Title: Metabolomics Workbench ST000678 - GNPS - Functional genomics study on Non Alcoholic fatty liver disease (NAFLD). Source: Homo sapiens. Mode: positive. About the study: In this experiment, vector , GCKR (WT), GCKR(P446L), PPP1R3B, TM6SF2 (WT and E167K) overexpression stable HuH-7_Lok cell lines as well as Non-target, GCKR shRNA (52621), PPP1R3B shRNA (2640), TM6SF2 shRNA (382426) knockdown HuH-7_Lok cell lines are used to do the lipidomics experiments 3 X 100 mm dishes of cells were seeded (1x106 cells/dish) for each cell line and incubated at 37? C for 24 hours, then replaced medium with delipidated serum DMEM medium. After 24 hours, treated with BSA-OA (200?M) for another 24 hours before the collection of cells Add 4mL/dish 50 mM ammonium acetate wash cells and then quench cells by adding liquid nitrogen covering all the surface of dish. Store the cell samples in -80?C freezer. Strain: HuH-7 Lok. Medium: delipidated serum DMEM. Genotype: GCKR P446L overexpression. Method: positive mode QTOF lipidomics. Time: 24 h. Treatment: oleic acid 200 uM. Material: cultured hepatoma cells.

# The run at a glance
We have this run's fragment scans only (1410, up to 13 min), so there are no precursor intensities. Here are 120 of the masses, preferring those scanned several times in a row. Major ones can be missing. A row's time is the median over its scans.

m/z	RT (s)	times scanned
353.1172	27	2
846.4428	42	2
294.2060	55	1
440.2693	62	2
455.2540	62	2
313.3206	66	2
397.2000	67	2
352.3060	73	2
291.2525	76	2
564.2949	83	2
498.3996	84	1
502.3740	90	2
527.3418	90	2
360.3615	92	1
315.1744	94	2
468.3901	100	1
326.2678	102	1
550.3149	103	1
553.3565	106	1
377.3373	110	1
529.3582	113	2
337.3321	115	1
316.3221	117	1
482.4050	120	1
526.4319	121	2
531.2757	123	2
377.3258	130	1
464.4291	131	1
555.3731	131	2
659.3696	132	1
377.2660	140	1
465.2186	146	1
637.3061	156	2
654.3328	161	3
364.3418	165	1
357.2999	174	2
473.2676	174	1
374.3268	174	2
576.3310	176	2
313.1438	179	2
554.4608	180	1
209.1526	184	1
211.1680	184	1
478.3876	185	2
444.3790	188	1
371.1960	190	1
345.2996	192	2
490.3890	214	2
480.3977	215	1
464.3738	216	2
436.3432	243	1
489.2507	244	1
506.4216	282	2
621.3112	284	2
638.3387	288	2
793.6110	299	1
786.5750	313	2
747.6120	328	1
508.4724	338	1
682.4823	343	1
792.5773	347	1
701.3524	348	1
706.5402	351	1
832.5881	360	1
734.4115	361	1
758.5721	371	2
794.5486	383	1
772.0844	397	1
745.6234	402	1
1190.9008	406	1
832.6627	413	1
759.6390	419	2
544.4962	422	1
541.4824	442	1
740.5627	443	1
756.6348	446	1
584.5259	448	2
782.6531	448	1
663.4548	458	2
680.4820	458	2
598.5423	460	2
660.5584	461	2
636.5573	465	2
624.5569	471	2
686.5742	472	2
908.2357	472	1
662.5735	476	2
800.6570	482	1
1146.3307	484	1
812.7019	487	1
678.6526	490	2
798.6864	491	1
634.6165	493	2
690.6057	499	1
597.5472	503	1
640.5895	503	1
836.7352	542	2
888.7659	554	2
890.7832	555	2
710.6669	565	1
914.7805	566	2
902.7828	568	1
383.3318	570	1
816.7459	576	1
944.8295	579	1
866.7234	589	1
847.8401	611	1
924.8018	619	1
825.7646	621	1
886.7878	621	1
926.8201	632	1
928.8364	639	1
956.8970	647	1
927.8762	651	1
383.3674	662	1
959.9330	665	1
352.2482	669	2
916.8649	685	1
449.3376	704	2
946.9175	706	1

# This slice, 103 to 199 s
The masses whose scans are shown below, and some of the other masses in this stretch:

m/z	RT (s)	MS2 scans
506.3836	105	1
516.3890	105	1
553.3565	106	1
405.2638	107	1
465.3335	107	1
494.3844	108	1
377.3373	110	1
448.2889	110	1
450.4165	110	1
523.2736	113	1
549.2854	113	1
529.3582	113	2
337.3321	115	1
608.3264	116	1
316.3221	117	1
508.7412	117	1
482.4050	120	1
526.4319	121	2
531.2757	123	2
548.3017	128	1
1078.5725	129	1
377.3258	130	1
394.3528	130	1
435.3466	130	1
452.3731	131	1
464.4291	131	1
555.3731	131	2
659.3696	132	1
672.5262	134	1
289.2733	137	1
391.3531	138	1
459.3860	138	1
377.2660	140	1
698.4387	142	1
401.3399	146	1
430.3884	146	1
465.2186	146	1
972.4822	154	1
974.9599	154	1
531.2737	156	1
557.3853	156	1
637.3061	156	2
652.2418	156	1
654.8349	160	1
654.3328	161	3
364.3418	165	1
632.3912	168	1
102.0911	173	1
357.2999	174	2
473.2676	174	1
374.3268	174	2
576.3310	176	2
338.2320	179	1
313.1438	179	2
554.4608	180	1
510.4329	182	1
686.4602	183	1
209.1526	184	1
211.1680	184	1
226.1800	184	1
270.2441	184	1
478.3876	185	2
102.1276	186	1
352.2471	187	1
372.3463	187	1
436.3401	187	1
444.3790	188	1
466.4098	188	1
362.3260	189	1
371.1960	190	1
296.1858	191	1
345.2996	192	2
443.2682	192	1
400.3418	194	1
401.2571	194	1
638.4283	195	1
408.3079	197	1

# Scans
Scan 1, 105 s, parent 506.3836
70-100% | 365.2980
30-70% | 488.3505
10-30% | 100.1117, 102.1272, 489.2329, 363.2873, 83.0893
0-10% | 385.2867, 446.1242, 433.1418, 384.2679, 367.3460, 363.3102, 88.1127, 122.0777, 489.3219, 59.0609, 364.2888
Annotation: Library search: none. No formula scored well. By mass alone: 102.1272 C6H16N+, 100.1117 C6H14N+, 88.1127 C5H14N+, 59.0609 C2H7N2+.

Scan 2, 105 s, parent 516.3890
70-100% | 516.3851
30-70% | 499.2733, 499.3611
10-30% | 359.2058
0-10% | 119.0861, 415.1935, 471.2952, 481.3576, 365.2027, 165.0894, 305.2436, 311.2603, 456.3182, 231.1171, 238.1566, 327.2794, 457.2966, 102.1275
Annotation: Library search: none. No formula scored well. Precursor loses NH3 to 499.3611. By mass alone: 119.0861 C9H11+, 102.1275 C6H16N+.

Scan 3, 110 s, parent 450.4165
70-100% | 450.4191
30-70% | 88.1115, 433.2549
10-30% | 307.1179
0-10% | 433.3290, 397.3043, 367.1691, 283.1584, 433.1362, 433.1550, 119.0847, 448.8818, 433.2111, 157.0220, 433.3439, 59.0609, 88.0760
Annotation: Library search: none. No formula scored well. By mass alone: 119.0847 C9H11+, 88.1115 C5H14N+, 59.0609 C2H7N2+.

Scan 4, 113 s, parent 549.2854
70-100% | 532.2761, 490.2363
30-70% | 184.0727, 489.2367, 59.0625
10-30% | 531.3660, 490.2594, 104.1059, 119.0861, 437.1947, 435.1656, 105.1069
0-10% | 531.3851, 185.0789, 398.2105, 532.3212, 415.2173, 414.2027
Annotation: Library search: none. No formula scored well. By mass alone: 119.0861 C9H11+, 104.1059 C5H14NO+.

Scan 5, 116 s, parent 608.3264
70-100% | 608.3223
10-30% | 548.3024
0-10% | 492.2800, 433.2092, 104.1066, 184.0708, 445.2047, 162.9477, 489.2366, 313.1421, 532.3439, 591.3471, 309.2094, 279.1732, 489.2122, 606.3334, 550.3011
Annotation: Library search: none. No formula scored well. Precursor loses C2H4O2 to 548.3024. By mass alone: 104.1066 C5H14NO+.

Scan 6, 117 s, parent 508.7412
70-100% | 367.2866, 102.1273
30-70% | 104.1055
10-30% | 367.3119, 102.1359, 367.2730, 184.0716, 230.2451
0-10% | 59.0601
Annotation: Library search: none. No formula scored well. By mass alone: 102.1273 C6H16N+, 59.0601 C2H7N2+.

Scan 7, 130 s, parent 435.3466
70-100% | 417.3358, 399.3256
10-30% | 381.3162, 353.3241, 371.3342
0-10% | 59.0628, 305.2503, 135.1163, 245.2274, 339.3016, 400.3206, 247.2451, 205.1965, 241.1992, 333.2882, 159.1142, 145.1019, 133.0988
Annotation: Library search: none. Formula candidates: C27H47O4+, score 0.95. Under C27H47O4+: fragment formulas: 417.3358 C27H45O3+, 399.3256 C27H43O2+, 381.3162 C27H41O+, 245.2274 C18H29+, 135.1163 C10H15+. Precursor loses H2O to 417.3358, 2 H2O to 399.3256.

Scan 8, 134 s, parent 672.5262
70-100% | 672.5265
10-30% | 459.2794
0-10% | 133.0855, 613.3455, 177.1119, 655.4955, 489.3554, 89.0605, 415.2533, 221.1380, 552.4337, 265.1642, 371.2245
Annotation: C34H74NO11+; most likely C34H70O11 as [M+NH4]+. No structure assigned. (p = 0.85).
Annotated peaks: 672.5265: C34H74NO11+ (precursor); 655.4955: C34H71O11+ loss of NH3; 459.2794: C20H43O11+; 415.2533: C18H39O10+; 221.1380: C10H21O5+; 177.1119: C8H17O4+; 133.0855: C6H13O3+; 89.0605: C4H9O2+
Possible structures for C34H70O11 [M+NH4]+ (probability): 35% CCCCCCCCCCCCCCOCCOCCOCCOCCOCCOCCOCCOCCOCCOCCO; 5% CCCCCCCCCCCCC(C)OCCOCCOCCOCCOCCOCCOCCOCCOCCOCCO (in silico); 60% not listed

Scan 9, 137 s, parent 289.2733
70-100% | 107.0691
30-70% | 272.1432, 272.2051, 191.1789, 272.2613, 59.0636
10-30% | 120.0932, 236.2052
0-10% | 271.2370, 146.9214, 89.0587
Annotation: The ion is C17H37O3+. A better scan would help confirm this.

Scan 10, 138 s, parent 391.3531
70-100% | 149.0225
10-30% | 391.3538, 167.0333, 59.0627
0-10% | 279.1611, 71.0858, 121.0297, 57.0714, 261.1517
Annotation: The ion is C21H47N2O4+. Another ion of the same compound would help confirm this.

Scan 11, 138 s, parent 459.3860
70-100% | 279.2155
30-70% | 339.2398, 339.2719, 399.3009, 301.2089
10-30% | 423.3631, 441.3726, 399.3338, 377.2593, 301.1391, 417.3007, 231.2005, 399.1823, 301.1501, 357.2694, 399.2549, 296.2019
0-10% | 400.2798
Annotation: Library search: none. No formula scored well. Precursor loses H2O to 441.3726, 2 H2O to 423.3631.

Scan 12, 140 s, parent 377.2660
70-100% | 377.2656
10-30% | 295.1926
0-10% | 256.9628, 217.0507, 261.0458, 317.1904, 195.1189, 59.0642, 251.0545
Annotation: Tentative composition C21H38NaO4+. Another ion of the same compound would help confirm this.

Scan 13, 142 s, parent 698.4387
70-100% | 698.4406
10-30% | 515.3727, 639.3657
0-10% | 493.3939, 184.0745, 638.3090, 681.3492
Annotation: Tentative composition C35H66NNaO9P+. (p = 0.72).
Annotated peaks: 698.4406: C35H66NNaO9P+ (precursor); 639.3657: C32H57NaO9P+ loss of C3H9N

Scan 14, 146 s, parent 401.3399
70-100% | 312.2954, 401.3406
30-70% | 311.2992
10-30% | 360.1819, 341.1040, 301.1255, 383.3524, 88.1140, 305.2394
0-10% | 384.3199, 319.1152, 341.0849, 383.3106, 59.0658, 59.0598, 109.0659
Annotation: Tentative composition C27H45O2+. The call may need more than this one scan.

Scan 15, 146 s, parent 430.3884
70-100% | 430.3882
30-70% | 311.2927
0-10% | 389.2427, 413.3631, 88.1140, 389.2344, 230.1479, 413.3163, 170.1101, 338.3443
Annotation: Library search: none. Formula candidates: C25H52NO4+, score 0.78. Under C25H52NO4+: fragment formulas: 413.3631 C25H49O4+, 311.2927 C20H39O2+.

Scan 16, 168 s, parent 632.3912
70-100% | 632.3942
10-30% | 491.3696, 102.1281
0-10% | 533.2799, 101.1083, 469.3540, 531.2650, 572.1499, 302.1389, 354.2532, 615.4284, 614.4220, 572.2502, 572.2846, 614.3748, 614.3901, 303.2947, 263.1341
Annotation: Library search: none. No formula scored well. Precursor loses C2H8NO4P to 491.3696. By mass alone: 102.1281 C6H16N+.

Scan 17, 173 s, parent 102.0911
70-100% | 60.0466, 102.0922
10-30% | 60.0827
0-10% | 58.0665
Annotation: Tentative composition C5H12NO+.

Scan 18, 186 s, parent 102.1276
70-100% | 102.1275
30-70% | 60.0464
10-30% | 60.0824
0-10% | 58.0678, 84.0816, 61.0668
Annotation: Tentative composition C6H16N+.

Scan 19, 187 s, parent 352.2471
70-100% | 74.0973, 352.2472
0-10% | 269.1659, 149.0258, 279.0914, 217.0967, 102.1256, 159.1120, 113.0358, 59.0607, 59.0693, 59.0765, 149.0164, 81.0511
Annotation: Tentative composition C20H34NO4+. A better scan would help confirm this. (p = 0.86).
Annotated peaks: 352.2472: C20H34NO4+ (precursor); 74.0973: C4H12N+

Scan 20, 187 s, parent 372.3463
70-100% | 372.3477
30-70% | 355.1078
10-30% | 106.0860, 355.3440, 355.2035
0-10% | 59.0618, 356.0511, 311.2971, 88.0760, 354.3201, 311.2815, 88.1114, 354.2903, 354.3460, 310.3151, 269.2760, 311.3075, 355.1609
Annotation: Tentative composition C22H46NO3+. A better scan would help confirm this.

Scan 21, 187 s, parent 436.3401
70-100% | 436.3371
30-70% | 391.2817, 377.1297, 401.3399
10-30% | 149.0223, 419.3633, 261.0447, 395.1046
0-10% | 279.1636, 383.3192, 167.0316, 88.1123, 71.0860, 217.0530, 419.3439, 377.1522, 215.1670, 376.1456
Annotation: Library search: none. No formula scored well. Precursor loses C2H7N to 391.2817. By mass alone: 88.1123 C5H14N+, 71.0860 C5H11+.

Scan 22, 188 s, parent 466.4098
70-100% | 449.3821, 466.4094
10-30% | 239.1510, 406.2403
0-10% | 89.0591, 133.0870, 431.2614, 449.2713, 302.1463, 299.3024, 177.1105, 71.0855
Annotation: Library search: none. No formula scored well. Precursor loses NH3 to 449.3821. By mass alone: 89.0591 C4H9O2+.

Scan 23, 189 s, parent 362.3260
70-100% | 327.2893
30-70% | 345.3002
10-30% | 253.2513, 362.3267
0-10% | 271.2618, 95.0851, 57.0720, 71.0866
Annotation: Probably MG 17:0, C20H40O4, as [M+NH4]+. (p = 0.83).
Annotated peaks: 362.3267: C20H44NO4+ (precursor); 345.3002: C20H41O4+ loss of NH3; 327.2893: C20H39O3+ loss of H2O + NH3; 271.2618: C17H35O2+ loss of C3H9NO2; 253.2513: C17H33O+

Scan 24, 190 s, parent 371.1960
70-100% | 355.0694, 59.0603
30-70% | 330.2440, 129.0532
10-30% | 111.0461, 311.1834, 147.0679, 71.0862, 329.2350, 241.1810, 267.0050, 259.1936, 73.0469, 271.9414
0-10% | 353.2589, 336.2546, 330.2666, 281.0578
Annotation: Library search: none. No formula scored well. By mass alone: 71.0862 C5H11+, 59.0603 C2H7N2+.

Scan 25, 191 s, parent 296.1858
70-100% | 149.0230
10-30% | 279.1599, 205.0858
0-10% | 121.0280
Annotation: [M+NH4]+ of C16H22O4; probably Dibutyl phthalate, CCCCOC(=O)c1ccccc1C(=O)OCCCC or a near isomer. (p = 0.90). Class: Benzene and substituted derivatives.
Annotated peaks: 279.1599: C16H23O4+ loss of NH3; 149.0230: C8H5O3+
Possible structures for C16H22O4 [M+NH4]+ (probability): 45% Dibutyl phthalate, CCCCOC(=O)c1ccccc1C(=O)OCCCC; 3% Diisobutyl phthalate, CC(C)COC(=O)c1ccccc1C(=O)OCC(C)C; 52% not listed

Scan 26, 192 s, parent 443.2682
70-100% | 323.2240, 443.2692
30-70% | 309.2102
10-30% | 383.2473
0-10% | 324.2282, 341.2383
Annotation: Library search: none. Formula candidates: C21H39N4O4S+, score 0.12. Precursor loses C2H4O2 to 383.2473.

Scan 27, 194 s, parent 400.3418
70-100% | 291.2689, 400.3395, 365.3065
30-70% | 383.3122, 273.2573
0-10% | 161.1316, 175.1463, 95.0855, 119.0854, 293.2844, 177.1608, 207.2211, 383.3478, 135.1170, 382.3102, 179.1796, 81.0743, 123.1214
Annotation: C23H46NO4+; most likely C23H42O4 as [M+NH4]+. No structure assigned. (p = 0.98).
Annotated peaks: 400.3395: C23H46NO4+ (precursor); 365.3065: C23H41O3+ loss of H2O + NH3; 293.2844: C20H37O+; 291.2689: C20H35O+; 273.2573: C20H33+; 179.1796: C13H23+; 161.1316: C12H17+; 135.1170: C10H15+; 119.0854: C9H11+; 95.0855: C7H11+

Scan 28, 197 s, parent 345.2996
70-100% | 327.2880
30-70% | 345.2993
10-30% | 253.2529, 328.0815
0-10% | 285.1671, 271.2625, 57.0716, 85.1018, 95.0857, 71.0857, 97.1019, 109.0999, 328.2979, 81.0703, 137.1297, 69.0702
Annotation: Appears at about the same time as scan 23, and the two masses fit one molecule, C20H40O4, as [M+NH4]+ there and [M+H]+ here. Tentatively the lipid MG 17:0 (C20H40O4, [M+H]+). (p = 0.62).
Annotated peaks: 345.2993: C20H41O4+ (precursor); 327.2880: C20H39O3+ loss of H2O; 271.2625: C17H35O2+ loss of C3H6O2; 253.2529: C17H33O+ loss of C3H8O3

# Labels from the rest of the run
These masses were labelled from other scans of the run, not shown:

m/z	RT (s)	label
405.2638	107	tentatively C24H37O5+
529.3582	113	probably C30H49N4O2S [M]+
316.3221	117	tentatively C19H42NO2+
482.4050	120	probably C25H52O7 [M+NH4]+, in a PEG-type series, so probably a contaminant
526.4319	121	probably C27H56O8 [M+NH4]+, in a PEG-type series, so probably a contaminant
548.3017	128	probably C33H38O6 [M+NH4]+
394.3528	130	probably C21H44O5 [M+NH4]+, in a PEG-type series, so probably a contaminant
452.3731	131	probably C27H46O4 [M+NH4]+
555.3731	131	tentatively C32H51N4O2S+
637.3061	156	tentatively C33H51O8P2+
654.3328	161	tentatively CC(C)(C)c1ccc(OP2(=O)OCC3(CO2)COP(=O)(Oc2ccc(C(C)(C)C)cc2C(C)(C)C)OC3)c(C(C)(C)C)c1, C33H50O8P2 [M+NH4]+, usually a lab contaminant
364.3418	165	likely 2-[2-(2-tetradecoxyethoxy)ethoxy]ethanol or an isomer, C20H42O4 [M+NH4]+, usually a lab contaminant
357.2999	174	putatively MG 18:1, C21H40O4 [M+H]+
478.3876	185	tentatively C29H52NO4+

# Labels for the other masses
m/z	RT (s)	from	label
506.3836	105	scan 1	unknown
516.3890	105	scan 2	unknown
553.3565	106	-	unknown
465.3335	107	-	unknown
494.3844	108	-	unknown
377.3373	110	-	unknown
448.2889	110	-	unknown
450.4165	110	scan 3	unknown
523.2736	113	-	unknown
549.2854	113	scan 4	unknown
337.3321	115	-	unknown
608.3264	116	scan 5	unknown
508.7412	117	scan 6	unknown
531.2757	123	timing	probably [M+H]+ of the molecule that gives 548.3017 (C33H38O6)
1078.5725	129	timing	probably [2M+NH4]+ of the molecule that gives 548.3017 (C33H38O6)
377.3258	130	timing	probably [M+H]+ of the molecule that gives 394.3528 (C21H44O5), in a PEG-type series, so probably a contaminant
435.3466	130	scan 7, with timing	probably [M+H]+ of the molecule that gives 452.3731 (C27H46O4)
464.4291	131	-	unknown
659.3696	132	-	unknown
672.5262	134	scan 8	probably C34H70O11 [M+NH4]+
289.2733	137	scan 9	probably C17H37O3+
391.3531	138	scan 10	probably C21H47N2O4+
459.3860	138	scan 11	unknown
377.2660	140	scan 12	tentatively C21H38NaO4+
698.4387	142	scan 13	tentatively C35H66NNaO9P+
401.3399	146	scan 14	tentatively C27H45O2+
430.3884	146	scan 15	unknown
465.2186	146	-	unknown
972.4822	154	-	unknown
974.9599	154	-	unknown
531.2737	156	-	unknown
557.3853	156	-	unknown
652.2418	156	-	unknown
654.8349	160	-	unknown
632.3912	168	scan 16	unknown
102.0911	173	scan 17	tentatively C5H12NO+
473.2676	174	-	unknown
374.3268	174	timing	probably [M+NH4]+ of the molecule that gives 357.2999 (putatively MG 18:1)
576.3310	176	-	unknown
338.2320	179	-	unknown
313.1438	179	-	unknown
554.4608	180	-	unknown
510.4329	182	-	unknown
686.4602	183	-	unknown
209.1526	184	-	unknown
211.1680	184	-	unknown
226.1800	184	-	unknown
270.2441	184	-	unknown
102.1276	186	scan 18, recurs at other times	tentatively C6H16N+ (perhaps background, or a peak's tail)
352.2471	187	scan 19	tentatively C20H34NO4+
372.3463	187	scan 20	tentatively C22H46NO3+
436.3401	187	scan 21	unknown
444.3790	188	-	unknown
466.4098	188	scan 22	unknown
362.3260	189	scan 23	likely MG 17:0, C20H40O4 [M+NH4]+
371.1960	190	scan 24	unknown
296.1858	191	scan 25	likely Dibutyl phthalate or an isomer, C16H22O4 [M+NH4]+, usually a lab contaminant
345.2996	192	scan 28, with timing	probably [M+H]+ of the molecule that gives 362.3260 (likely MG 17:0)
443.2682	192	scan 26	unknown
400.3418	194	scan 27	probably C23H42O4 [M+NH4]+
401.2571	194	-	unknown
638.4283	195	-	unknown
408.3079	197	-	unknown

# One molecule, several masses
- At 128 s, 3 masses probably come from one molecule, C33H38O6: 548.3017 [M+NH4]+, 531.2757 [M+H]+ and 1078.5725 [2M+NH4]+.
- At 130 s, 2 masses probably come from one molecule, C21H44O5, in a PEG-type series, so probably a contaminant: 394.3528 [M+NH4]+ and 377.3258 [M+H]+.
- At 131 s, 2 masses probably come from one molecule, C27H46O4: 452.3731 [M+NH4]+ and 435.3466 [M+H]+.
- At 174 s, 2 masses probably come from one molecule, putatively MG 18:1 (C21H40O4): 357.2999 [M+H]+ and 374.3268 [M+NH4]+.
- At 189 s, 2 masses probably come from one molecule, likely MG 17:0 (C20H40O4): 362.3260 [M+NH4]+ and 345.2996 [M+H]+.